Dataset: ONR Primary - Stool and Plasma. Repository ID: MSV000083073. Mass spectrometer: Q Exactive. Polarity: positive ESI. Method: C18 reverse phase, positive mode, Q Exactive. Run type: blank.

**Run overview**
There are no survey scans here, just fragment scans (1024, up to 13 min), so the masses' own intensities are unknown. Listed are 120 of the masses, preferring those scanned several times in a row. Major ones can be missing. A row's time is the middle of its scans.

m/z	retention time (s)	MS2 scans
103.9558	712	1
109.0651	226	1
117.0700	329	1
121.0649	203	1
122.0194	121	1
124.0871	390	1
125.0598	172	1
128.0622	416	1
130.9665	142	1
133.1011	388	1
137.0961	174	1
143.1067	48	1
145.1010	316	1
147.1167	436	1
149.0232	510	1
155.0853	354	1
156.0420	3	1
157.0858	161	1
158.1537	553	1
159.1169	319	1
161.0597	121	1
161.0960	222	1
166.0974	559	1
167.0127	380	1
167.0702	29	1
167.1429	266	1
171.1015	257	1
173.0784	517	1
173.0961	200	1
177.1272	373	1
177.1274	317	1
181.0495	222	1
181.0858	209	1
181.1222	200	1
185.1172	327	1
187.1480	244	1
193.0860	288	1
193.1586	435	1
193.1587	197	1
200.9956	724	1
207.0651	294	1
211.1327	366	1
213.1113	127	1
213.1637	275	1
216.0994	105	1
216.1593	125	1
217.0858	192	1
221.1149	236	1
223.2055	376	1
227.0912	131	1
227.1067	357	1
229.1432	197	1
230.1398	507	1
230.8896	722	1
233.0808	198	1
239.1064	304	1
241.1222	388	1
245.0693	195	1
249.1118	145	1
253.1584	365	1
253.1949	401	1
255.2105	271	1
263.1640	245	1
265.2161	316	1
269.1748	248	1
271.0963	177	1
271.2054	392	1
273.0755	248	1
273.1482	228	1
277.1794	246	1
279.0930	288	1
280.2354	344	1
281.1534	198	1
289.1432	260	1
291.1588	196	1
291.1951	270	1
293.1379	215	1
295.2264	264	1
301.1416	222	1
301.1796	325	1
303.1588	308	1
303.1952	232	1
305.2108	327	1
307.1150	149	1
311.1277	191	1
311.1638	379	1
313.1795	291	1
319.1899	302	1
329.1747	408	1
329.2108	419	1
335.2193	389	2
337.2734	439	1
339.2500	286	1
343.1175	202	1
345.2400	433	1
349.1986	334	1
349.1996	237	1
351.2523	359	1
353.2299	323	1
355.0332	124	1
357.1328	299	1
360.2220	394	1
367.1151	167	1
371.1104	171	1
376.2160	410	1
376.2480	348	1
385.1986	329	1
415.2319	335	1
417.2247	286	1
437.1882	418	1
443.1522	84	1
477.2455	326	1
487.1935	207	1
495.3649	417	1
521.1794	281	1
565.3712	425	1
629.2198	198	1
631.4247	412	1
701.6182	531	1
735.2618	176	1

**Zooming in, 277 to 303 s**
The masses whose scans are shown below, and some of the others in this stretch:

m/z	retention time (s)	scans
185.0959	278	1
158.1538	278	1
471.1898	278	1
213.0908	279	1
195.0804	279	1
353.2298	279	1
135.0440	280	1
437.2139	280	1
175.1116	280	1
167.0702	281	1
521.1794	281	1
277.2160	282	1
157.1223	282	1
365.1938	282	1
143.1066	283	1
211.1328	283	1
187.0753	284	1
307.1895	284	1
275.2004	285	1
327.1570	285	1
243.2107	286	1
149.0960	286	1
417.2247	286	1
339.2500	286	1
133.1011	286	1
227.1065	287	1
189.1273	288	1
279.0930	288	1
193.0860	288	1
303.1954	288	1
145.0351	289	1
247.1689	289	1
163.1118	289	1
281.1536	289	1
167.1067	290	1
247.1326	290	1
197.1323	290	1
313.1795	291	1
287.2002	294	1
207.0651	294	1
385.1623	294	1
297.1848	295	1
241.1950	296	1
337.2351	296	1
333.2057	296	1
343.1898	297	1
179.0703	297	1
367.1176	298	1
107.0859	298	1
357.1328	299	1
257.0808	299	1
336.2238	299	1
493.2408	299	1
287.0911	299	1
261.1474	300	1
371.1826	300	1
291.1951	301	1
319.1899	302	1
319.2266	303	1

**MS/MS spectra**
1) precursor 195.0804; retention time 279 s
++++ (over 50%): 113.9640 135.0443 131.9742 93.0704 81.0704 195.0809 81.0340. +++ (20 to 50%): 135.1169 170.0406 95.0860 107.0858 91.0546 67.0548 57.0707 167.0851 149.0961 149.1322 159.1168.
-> Precursor loses CO to 167.0851. Best ion formula, uncertain: C14H11O+.

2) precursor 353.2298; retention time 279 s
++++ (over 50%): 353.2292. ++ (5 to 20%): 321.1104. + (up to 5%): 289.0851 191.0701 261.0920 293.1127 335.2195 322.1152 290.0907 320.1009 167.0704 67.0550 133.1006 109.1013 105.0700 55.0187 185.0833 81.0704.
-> Precursor loses H2O to 335.2195. Fragments with one fitting formula: 109.1013 C8H13+, 105.0700 C8H9+, 81.0704 C6H9+.

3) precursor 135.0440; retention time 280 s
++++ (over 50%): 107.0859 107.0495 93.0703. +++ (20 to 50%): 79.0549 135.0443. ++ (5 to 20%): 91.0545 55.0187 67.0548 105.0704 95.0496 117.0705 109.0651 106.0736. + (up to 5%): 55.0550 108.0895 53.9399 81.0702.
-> Precursor loses CO to 107.0495, CO2 to 91.0545. Ion formula C8H7O2+; adduct and structure open. May be an in-source fragment.

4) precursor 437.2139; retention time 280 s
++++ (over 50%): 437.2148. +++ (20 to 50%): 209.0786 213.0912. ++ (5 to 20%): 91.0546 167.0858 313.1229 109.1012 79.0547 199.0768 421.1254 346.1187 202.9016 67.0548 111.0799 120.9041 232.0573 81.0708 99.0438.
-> Best ion formula, uncertain: C21H34NaO8+. This ion alone may not settle the call. Estimated probability 0.72.

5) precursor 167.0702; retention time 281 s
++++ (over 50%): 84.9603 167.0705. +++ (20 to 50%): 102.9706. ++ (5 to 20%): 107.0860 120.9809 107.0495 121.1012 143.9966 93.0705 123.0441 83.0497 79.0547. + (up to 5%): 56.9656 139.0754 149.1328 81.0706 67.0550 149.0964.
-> Ion C9H11O3+, likely [M+H]+ of C9H10O3; structure open. Some main peaks are unassigned, so the spectrum may be mixed.

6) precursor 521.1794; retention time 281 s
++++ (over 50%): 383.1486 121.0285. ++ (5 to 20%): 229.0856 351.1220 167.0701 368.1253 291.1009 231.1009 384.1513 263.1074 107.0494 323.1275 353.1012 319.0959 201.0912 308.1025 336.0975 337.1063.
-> Ion C29H29O9+, likely [M+H]+ of C29H28O9; structure open. Estimated probability 0.70.

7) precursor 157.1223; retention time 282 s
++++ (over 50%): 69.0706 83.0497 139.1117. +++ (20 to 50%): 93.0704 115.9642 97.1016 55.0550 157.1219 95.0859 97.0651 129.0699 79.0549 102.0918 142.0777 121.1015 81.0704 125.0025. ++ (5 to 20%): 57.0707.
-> Precursor loses H2O to 139.1117, 2 H2O to 121.1015, C2H4O2 to 97.1016. Ion C9H17O2+, likely [M+H]+ of C9H16O2; structure open. Estimated probability 0.72.

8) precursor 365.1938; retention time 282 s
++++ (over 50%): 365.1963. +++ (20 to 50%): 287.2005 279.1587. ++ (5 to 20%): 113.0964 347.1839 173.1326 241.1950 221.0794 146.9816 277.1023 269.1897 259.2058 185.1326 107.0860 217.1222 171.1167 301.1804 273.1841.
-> Precursor loses H2O to 347.1839. Best ion formula, uncertain: C18H30NaO6+. The call may need more than this one scan. Estimated probability 0.53.

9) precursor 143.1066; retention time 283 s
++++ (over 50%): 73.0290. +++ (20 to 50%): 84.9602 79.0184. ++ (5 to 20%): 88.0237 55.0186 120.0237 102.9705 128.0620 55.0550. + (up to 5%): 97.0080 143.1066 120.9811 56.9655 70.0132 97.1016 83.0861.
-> Ion C8H15O2+, likely [M+H]+ of C8H14O2; structure open. Estimated probability 0.82.

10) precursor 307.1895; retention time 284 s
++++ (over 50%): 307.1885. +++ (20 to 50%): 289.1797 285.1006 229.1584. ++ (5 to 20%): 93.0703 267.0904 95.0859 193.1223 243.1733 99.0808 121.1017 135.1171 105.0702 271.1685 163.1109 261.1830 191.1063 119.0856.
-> Precursor loses H2O to 289.1797, 2 H2O to 271.1685, CH2O2 + H2O to 243.1733. Fragments with one fitting formula: 135.1171 C10H15+, 121.1017 C9H13+, 99.0808 C6H11O+, 95.0859 C7H11+, 93.0703 C7H9+.

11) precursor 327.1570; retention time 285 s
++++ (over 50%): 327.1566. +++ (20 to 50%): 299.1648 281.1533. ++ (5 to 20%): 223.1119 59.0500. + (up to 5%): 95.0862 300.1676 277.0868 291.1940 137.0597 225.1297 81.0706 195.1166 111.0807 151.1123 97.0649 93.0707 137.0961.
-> Precursor loses CH2O2 to 281.1533. Fragments with one fitting formula: 151.1123 C10H15O+, 137.0961 C9H13O+, 111.0807 C7H11O+, 97.0649 C6H9O+, 95.0862 C7H11+.

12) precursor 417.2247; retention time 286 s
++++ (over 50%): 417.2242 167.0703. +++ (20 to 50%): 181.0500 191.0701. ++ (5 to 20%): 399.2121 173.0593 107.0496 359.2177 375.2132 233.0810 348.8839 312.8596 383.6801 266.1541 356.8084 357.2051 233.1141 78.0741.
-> Best ion formula, uncertain: C22H34NaO6+. A better scan would help confirm this. Estimated probability 0.79.

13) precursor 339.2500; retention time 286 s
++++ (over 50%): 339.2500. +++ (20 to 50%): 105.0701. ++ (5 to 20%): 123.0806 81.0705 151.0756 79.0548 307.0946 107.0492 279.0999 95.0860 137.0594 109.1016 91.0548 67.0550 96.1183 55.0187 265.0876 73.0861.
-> Fragments with one fitting formula: 123.0806 C8H11O+, 107.0492 C7H7O+, 105.0701 C8H9+, 81.0705 C6H9+, 79.0548 C6H7+.

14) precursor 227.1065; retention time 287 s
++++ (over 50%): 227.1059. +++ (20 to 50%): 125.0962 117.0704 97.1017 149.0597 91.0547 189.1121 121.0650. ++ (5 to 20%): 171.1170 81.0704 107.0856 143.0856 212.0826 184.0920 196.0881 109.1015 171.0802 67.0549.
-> Precursor loses C6H6 to 149.0597. Ion formula C15H15O2+; adduct and structure open. Estimated probability 0.97.

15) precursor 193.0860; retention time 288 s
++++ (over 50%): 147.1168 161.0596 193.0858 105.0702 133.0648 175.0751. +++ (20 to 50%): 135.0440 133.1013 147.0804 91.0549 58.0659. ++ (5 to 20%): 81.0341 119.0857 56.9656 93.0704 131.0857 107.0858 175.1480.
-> Precursor loses H2O to 175.0751, CH4O to 161.0596, CH2O2 to 147.0804, C2H4O2 to 133.0648. Ion formula C11H13O3+; adduct and structure open. Estimated probability 0.99.

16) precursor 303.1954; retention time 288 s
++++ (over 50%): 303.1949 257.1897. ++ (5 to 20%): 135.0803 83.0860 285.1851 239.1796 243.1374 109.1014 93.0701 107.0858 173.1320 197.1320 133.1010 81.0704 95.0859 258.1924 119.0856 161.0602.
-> Precursor loses H2O to 285.1851, CH2O2 to 257.1897, CH2O2 + H2O to 239.1796. Ion C19H27O3+, likely [M+H]+ of C19H26O3; structure open. Estimated probability 0.81.
Ranked candidates for C19H26O3 [M+H]+:
- CC1(C(=O)O)CCCC2(C)C3=CCC4CC3(CCC12)CC4=O (11%)
- CC12CCCC3(COC1=O)C1CCC4CC1(CCC23)CC4=O (4%)
- none of these (85%)

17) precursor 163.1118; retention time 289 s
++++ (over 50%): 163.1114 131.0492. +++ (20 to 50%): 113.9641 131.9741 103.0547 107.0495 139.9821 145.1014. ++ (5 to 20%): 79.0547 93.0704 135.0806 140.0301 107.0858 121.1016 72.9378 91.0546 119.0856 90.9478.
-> Precursor loses H2O to 145.1014, C2H4 to 135.0806, C2H2O to 121.1016, C4H8 to 107.0495. Ion formula C11H15O+; adduct and structure open. Estimated probability 1.00.

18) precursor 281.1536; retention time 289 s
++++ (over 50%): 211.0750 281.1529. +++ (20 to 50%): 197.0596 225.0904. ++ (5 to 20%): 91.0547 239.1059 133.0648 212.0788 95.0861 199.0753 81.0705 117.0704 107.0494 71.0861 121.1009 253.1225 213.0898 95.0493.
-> Precursor loses C4H8 to 225.0904. Ion C19H21O2+, likely [M+H]+ of C19H20O2; structure open. Estimated probability 0.77.
Ranked candidates for C19H20O2 [M+H]+:
- Oc1ccc2cc1-c1cc(ccc1O)CCCC=CCC2 (in silico) (7%)
- Oc1ccc2cc1Oc1ccc(cc1)CCCC=CCC2 (4%)
- none of these (89%)

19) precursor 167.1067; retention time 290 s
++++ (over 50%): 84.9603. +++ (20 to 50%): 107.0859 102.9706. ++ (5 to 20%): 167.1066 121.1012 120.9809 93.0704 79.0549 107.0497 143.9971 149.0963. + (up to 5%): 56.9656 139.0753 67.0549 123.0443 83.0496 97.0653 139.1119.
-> Precursor loses CH2O2 to 121.1012, C2H4O2 to 107.0859. Ion C10H15O2+, likely [M+H]+ of C10H14O2; structure open. Some main peaks are unassigned, so the spectrum may be mixed.

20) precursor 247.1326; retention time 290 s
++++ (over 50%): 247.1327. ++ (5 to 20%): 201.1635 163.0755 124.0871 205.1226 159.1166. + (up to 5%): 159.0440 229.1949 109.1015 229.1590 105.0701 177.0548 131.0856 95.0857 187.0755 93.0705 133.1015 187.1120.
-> Precursor loses C2H2O to 205.1226, C2H4O2 to 187.1120. Ion formula C15H19O3+; adduct and structure open. Estimated probability 0.95.

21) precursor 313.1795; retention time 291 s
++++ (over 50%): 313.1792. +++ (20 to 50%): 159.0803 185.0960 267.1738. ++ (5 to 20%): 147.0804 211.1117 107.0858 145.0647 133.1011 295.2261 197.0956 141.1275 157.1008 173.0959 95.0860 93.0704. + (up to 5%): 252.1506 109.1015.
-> Precursor loses CH2O2 to 267.1738. Ion C20H25O3+, likely [M+H]+ of C20H24O3; structure open. Estimated probability 0.77. Class: Prenol lipids.
Ranked candidates:
- C=C(C)c1ccc2c(c1)C(=O)CC1C(C)(C(=O)O)CCCC21C as [M+H]+ (in silico) (9%)
- 15-Hydroxy-7-oxodehydroabietic acid, CC(C)(O)c1ccc2c(c1)C(=O)CC1C(C)(C(=O)O)CCCC21C as [M+H-H2O]+ (8%)
- none of these (83%)

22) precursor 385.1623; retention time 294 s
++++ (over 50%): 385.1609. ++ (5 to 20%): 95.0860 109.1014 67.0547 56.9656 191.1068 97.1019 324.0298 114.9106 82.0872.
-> Best ion formula, uncertain: C20H26NaO6+. Estimated probability 0.71.

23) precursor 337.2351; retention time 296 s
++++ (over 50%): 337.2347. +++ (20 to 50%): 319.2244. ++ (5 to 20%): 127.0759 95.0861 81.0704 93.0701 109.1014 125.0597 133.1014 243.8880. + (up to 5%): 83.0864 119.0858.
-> Precursor loses H2O to 319.2244. Best ion formula, uncertain: C18H34NaO4+. Estimated probability 0.51.

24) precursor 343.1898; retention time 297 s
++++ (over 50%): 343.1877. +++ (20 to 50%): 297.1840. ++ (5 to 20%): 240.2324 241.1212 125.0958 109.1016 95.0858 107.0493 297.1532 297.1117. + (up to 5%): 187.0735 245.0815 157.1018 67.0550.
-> Precursor loses CH2O2 to 297.1840. Fragments with one fitting formula: 157.1018 C12H13+, 125.0958 C8H13O+, 109.1016 C8H13+, 107.0493 C7H7O+, 95.0858 C7H11+.

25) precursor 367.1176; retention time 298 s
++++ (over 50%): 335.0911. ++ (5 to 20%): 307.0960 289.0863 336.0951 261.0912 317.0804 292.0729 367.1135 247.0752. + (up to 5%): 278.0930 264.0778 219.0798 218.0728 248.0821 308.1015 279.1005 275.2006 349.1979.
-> Precursor loses CH4O to 335.0911, C2H4O2 to 307.0960. Ion C21H19O6+, likely [M+H]+ of C21H18O6; structure open. Estimated probability 0.78.

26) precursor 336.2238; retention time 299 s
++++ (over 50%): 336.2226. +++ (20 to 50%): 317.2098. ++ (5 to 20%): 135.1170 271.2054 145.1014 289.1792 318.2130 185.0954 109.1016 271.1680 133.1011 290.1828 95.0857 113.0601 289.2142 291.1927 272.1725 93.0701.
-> Precursor loses C2H6O to 290.1828. Fragments with one fitting formula: 135.1170 C10H15+, 133.1011 C10H13+, 113.0601 C6H9O2+, 109.1016 C8H13+, 95.0857 C7H11+.

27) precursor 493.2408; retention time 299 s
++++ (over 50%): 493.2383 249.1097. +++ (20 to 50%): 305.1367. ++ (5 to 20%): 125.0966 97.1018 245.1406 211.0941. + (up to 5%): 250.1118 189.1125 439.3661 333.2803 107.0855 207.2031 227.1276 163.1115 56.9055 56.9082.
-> Fragments with one fitting formula: 125.0966 C8H13O+, 107.0855 C8H11+, 97.1018 C7H13+. Ranked ion formulas (unconfirmed): C24H38NaO9+ 0.48.

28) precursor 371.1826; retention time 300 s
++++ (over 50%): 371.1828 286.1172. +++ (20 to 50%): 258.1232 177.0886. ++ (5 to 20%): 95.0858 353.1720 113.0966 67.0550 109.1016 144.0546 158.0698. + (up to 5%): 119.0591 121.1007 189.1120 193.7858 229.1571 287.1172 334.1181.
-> Precursor loses H2O to 353.1720. Best ion formula, uncertain: C20H28NaO5+. Estimated probability 0.74.

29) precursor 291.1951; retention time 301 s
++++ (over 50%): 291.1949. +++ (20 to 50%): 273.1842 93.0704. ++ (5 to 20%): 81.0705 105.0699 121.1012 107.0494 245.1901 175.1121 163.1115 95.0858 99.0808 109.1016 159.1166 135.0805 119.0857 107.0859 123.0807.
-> Precursor loses H2O to 273.1842, CH2O2 to 245.1901. Ion formula C18H27O3+; adduct and structure open. Estimated probability 1.00.

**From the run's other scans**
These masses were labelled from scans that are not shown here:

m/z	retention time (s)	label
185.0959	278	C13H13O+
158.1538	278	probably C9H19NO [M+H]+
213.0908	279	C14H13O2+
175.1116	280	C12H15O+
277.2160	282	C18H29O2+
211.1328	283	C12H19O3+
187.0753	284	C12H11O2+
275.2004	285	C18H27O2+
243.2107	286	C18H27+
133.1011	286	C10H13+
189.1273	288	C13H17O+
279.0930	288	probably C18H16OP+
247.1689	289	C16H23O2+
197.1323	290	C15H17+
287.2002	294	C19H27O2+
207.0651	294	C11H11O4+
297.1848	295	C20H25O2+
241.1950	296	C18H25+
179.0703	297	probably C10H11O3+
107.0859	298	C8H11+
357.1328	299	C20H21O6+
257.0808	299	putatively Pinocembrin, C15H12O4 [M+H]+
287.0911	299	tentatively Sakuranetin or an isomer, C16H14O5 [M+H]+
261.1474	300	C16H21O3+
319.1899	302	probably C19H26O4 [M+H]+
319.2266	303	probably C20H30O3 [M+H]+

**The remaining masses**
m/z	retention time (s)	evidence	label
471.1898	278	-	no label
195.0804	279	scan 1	tentatively C14H11O+
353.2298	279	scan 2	no label
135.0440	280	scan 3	probably C8H7O2+
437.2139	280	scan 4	tentatively C21H34NaO8+
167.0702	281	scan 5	probably C9H10O3 [M+H]+ (the spectrum may be mixed)
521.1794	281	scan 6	probably C29H28O9 [M+H]+
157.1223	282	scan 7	probably C9H16O2 [M+H]+
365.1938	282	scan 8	tentatively C18H30NaO6+
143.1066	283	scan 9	probably C8H14O2 [M+H]+
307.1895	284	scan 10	no label
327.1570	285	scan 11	no label
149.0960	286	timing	probably [M+H-H2O]+ of the molecule that gives 167.1067 (C10H14O2)
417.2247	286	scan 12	tentatively C22H34NaO6+
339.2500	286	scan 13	no label
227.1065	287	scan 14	C15H15O2+
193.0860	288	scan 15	C11H13O3+
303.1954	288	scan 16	probably C19H26O3 [M+H]+
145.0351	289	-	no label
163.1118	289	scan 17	C11H15O+
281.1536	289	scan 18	probably C19H20O2 [M+H]+
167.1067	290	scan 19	probably C10H14O2 [M+H]+ (the spectrum may be mixed)
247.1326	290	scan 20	C15H19O3+
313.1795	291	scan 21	probably C20H24O3 [M+H]+
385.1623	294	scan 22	tentatively C20H26NaO6+
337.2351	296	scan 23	tentatively C18H34NaO4+
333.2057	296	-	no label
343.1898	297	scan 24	no label
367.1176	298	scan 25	probably C21H18O6 [M+H]+
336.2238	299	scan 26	no label
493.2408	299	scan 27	no label
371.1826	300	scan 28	tentatively C20H28NaO5+
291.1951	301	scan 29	C18H27O3+

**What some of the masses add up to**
- At 290 s, 2 masses probably come from one molecule, C10H14O2: 167.1067 [M+H]+ and 149.0960 [M+H-H2O]+.